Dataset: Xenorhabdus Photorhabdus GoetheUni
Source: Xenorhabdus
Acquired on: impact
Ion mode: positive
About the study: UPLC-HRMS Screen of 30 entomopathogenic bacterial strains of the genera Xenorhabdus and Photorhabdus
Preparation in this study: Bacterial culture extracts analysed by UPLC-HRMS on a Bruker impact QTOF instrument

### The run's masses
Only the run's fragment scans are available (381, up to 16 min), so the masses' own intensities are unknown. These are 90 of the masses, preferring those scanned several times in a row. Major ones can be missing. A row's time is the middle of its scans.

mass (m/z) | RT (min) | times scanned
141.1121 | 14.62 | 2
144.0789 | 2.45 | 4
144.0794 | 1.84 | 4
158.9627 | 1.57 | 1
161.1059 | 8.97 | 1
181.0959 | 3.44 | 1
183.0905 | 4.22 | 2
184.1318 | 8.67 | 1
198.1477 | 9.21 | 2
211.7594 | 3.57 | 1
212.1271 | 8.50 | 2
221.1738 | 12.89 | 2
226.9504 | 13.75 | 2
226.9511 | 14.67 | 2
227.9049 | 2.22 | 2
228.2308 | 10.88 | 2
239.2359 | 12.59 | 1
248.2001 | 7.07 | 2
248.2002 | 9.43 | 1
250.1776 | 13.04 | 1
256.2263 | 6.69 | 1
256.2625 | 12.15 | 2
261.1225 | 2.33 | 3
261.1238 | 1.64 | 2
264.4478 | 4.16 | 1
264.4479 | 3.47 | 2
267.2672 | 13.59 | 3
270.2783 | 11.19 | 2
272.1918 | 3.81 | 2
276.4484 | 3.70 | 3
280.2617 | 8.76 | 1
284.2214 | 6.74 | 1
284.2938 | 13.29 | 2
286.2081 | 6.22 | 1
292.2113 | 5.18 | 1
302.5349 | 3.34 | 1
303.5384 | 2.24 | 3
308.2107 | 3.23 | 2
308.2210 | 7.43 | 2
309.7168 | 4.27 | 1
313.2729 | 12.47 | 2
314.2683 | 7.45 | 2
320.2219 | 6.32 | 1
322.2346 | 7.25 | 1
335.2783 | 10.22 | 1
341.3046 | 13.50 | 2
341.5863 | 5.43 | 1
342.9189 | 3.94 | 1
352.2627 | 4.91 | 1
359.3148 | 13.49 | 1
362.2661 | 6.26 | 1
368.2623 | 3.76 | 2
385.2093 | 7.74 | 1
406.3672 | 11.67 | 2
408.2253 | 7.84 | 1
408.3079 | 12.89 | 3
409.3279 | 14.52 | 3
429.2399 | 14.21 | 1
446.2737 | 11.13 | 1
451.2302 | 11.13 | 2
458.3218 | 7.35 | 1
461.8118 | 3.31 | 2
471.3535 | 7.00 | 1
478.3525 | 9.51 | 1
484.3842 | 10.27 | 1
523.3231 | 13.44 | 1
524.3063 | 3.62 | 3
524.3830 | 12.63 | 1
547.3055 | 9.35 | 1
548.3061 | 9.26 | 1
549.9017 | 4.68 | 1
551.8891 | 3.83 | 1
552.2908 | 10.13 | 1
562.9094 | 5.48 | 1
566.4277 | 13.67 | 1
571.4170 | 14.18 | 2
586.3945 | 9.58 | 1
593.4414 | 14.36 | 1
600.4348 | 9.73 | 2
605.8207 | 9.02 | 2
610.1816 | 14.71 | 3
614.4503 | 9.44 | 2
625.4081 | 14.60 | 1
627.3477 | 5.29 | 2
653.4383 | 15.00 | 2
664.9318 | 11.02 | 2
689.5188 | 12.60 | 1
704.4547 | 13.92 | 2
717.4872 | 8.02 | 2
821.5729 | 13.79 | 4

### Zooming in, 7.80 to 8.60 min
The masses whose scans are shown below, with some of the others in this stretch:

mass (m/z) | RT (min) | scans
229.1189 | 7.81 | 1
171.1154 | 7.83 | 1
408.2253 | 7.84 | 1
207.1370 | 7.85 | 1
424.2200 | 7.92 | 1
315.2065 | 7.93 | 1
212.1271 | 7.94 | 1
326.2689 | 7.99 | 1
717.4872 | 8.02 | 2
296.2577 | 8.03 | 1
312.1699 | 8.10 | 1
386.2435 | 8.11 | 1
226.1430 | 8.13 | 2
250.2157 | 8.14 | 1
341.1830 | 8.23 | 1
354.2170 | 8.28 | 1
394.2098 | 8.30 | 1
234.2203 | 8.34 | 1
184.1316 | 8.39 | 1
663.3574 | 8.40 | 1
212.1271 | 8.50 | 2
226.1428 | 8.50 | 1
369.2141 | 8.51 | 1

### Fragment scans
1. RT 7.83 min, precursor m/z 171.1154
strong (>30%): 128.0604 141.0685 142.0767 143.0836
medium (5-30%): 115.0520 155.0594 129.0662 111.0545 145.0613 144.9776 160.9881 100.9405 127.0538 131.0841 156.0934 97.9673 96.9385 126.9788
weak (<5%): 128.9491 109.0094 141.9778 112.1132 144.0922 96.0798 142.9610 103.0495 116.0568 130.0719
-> Composition C13H15+; not identified further.
Fragment ions:
- m/z 143.0836 C11H11+ (C2H4 lost)
- m/z 141.0685 C11H9+ (C2H6 lost)
- m/z 131.0841 C10H11+ (C3H4 lost)
- m/z 127.0538 C10H7+ (C3H8 lost)
- m/z 115.0520 C9H7+ (C4H8 lost)

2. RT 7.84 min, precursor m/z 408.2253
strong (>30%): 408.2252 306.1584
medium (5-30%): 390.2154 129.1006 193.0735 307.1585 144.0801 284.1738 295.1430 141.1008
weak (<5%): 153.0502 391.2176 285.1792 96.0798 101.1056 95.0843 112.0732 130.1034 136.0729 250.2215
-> Neutral losses: H2O to 390.2154. Formula candidates: C24H30N3O3+, score 0.79. If right, neutral C24H29N3O3, [M+H]+. Assuming C24H30N3O3+: peaks explained: 390.2154 C24H28N3O2+, 306.1584 C19H20N3O+, 284.1738 C17H22N3O+, 193.0735 C13H9N2+, 144.0801 C10H10N+, 141.1008 C7H13N2O+, 136.0729 C8H10NO+, 112.0732 C6H10NO+, 101.1056 C5H13N2+, 96.0798 C6H10N+, 95.0843 C7H11+. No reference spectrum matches.

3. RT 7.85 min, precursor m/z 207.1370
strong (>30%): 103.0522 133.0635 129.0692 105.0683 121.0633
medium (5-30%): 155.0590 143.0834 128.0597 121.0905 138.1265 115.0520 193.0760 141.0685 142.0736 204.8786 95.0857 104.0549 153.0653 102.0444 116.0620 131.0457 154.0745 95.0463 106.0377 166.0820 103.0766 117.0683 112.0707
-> C13H19O2+; most likely C13H18O2 as [M+H]+. No structure assigned.
Fragment ions:
- m/z 143.0834 C11H11+
- m/z 141.0685 C11H9+
- m/z 133.0635 C9H9O+ (C4H10O lost)
- m/z 129.0692 C10H9+
- m/z 121.0633 C8H9O+ (C5H10O lost)
- m/z 117.0683 C9H9+ (C4H10O2 lost)
- m/z 105.0683 C8H9+
- m/z 103.0522 C8H7+
- m/z 95.0857 C7H11+

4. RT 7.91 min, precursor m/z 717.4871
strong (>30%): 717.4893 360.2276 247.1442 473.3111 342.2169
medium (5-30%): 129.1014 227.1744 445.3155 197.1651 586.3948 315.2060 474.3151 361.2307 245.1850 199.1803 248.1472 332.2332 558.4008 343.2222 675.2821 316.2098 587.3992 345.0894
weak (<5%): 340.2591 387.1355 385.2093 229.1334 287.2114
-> Formula candidates: C37H69N2O11+, score 0.09. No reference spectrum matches.

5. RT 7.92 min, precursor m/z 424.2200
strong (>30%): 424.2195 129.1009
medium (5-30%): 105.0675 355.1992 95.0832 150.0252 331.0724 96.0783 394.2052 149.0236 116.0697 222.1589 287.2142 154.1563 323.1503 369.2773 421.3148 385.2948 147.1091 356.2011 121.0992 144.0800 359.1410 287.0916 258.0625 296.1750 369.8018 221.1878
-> Neutral losses: CH2O to 394.2052. Low-mass fragments fit 154.1563 C10H20N+, 144.0800 C10H10N+, 116.0697 C5H10NO2+. No confident formula. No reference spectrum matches.

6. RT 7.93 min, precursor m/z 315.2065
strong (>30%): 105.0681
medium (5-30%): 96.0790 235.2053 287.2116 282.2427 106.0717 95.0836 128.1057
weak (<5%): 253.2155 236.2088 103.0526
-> Neutral losses: CO to 287.2116. Formula candidates: C19H27N2O2+, score 0.28. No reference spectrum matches.

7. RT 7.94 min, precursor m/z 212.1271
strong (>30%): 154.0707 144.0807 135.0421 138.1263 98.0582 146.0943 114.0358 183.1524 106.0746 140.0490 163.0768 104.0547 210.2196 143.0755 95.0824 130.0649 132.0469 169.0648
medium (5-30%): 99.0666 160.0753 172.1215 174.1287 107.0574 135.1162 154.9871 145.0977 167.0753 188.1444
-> Tentative composition C11H18NO3+. Much of the strong signal is not assigned to this ion.

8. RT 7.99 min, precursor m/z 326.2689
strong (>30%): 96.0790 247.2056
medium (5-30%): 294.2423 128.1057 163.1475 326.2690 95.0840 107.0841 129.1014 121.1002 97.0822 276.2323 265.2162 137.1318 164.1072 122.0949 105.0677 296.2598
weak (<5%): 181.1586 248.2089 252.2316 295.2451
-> C19H36NO3+; most likely C19H35NO3 as [M+H]+. No structure assigned.
Fragment ions:
- m/z 326.2690 precursor
- m/z 294.2423 C18H32NO2+ (CH4O lost)
- m/z 276.2323 C18H30NO+
- m/z 265.2162 C17H29O2+ (C2H7NO lost)
- m/z 252.2316 C16H30NO+ (C3H6O2 lost)
- m/z 247.2056 C17H27O+
- m/z 181.1586 C12H21O+
- m/z 164.1072 C10H14NO+
- m/z 163.1475 C12H19+
- m/z 137.1318 C10H17+
- m/z 128.1057 C7H14NO+
- m/z 122.0949 C8H12N+
- m/z 121.1002 C9H13+
- m/z 107.0841 C8H11+
- m/z 105.0677 C8H9+
- m/z 96.0790 C6H10N+
- m/z 95.0840 C7H11+

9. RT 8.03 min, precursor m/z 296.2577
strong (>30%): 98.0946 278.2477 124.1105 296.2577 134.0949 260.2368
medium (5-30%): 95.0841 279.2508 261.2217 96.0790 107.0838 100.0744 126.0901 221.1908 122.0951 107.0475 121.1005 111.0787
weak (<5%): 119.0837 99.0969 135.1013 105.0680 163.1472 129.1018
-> C18H34NO2+; most likely C18H33NO2 as [M+H]+. No structure assigned.
Fragment ions:
- m/z 296.2577 precursor
- m/z 278.2477 C18H32NO+ (H2O lost)
- m/z 261.2217 C18H29O+ (H2O + NH3 lost)
- m/z 260.2368 C18H30N+ (2 H2O lost)
- m/z 163.1472 C12H19+
- m/z 134.0949 C9H12N+
- m/z 126.0901 C7H12NO+
- m/z 124.1105 C8H14N+
- m/z 122.0951 C8H12N+
- m/z 121.1005 C9H13+
- m/z 119.0837 C9H11+
- m/z 111.0787 C7H11O+
- m/z 107.0838 C8H11+
- m/z 107.0475 C7H7O+
- m/z 105.0680 C8H9+
- m/z 100.0744 C5H10NO+
- m/z 98.0946 C6H12N+
- m/z 96.0790 C6H10N+
- m/z 95.0841 C7H11+

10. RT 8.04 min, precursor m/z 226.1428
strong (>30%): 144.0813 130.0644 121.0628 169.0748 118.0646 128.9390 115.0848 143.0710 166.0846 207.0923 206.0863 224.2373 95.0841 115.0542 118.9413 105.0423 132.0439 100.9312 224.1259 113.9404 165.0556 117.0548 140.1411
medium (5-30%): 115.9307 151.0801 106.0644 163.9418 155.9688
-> Tentative composition C12H20NO3+.

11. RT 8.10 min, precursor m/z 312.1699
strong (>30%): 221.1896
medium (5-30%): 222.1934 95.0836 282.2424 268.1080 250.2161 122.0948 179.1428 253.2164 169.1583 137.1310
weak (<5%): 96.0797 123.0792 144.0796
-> Formula candidates: C17H27ClNO2+, score 0.11. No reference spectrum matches.

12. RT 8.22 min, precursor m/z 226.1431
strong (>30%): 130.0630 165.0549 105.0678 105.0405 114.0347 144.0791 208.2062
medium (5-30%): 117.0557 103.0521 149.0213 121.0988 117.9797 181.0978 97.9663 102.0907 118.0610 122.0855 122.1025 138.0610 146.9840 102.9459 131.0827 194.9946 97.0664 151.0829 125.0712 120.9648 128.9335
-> Tentative composition C12H20NO3+. Much of the strong signal is not assigned to this ion.

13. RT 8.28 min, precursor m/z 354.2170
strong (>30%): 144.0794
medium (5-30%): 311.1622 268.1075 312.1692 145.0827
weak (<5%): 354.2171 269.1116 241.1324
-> Tentative composition C21H28N3O2+. Class: Indoles and derivatives.
Fragment ions:
- m/z 354.2171 precursor
- m/z 312.1692 C18H22N3O2+ (C3H6 lost)
- m/z 268.1075 C15H14N3O2+ (C6H14 lost)
- m/z 241.1324 C15H17N2O+
- m/z 144.0794 C10H10N+

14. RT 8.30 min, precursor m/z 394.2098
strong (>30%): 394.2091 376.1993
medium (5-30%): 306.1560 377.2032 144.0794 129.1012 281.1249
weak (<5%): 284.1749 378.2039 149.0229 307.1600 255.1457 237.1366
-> Neutral losses: H2O to 376.1993. Formula candidates: C23H28N3O3+, score 0.81. If right, neutral C23H27N3O3, [M+H]+. Assuming C23H28N3O3+: fragments: 376.1993 C23H26N3O2+, 306.1560 C19H20N3O+, 284.1749 C17H22N3O+, 281.1249 C17H17N2O2+, 255.1457 C16H19N2O+, 237.1366 C16H17N2+, 149.0229 C8H5O3+, 144.0794 C10H10N+. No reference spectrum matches.

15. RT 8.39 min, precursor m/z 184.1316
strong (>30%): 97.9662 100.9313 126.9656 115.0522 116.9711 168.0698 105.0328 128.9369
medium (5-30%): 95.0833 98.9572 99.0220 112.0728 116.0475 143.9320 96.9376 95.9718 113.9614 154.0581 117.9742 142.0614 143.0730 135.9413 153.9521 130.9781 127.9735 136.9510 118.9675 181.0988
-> Tentative composition C10H18NO2+. A better scan would help confirm this. Much of the strong signal is not assigned to this ion.

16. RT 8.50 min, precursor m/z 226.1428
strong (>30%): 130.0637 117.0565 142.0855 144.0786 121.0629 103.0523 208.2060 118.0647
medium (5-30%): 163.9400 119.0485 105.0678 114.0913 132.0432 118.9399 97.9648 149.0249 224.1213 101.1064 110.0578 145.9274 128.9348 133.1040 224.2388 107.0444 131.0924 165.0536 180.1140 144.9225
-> Tentative composition C12H20NO3+.
Fragment ions:
- m/z 144.0786 C10H10N+
- m/z 142.0855 C7H12NO2+ (C5H8O lost)
- m/z 130.0637 C9H8N+
- m/z 121.0629 C8H9O+
- m/z 119.0485 C8H7O+
- m/z 118.0647 C8H8N+
- m/z 114.0913 C6H12NO+
- m/z 110.0578 C6H8NO+
- m/z 105.0678 C8H9+
- m/z 103.0523 C8H7+

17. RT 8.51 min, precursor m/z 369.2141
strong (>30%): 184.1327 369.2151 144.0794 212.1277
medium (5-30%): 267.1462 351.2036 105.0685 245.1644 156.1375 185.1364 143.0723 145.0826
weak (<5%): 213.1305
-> [M+Na]+ of C20H30N2O3; best candidate, uncertain: Nevaltophin A, CCC(C)C(=O)C(=O)N(C)C(C(=O)NCCc1ccccc1)C(C)C. Another ion of the same compound would help confirm this.
Fragment ions:
- m/z 369.2151 precursor
- m/z 351.2036 C20H28N2NaO2+ (H2O lost)
- m/z 245.1644 C15H21N2O+
- m/z 212.1277 C11H18NO3+
- m/z 184.1327 C10H18NO2+
- m/z 156.1375 C9H18NO+
- m/z 144.0794 C10H10N+
- m/z 105.0685 C8H9+

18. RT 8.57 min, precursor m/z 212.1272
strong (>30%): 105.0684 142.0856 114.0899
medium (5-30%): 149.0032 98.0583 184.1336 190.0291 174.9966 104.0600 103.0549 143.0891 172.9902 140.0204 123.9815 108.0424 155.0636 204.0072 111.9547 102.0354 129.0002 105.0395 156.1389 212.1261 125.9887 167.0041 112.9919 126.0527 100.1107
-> Tentative composition C11H18NO3+.
Fragment ions:
- m/z 212.1261 precursor
- m/z 142.0856 C7H12NO2+ (C4H6O lost)
- m/z 126.0527 C6H8NO2+ (C5H10O lost)
- m/z 114.0899 C6H12NO+ (C5H6O2 lost)
- m/z 108.0424 C6H6NO+
- m/z 105.0684 C8H9+
- m/z 103.0549 C8H7+
- m/z 100.1107 C6H14N+
- m/z 98.0583 C5H8NO+

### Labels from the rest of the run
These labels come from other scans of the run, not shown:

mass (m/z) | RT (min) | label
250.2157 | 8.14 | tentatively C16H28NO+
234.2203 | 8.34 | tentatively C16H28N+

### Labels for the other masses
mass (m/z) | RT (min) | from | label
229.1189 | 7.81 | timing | probably [M+Na]+ of the molecule that gives 207.1370 (C13H18O2)
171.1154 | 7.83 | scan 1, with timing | probably [M+H-2H2O]+ of the molecule that gives 207.1370 (C13H18O2)
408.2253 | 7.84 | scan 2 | unassigned
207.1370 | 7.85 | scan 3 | probably C13H18O2 [M+H]+
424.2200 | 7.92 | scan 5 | unassigned
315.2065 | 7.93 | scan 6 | unassigned
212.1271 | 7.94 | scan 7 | tentatively C11H18NO3+ (the spectrum may be mixed)
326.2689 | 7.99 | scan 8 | probably C19H35NO3 [M+H]+
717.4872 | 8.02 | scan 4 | unassigned
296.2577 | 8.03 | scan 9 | probably C18H33NO2 [M+H]+
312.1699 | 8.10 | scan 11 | unassigned
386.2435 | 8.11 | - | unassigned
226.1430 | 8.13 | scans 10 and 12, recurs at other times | tentatively C12H20NO3+ (perhaps background, or a peak's tail)
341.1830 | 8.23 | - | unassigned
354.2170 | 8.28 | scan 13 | tentatively C21H28N3O2+
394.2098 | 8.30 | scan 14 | unassigned
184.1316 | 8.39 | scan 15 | tentatively C10H18NO2+ (the spectrum may be mixed)
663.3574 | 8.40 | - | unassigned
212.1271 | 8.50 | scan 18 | tentatively C11H18NO3+
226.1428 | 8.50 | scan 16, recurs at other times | tentatively C12H20NO3+ (perhaps background, or a peak's tail)
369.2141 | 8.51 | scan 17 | tentatively Nevaltophin A, C20H30N2O3 [M+Na]+

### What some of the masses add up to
- At 7.85 min, 3 masses probably come from one molecule, C13H18O2: 207.1370 [M+H]+, 229.1189 [M+Na]+ and 171.1154 [M+H-2H2O]+.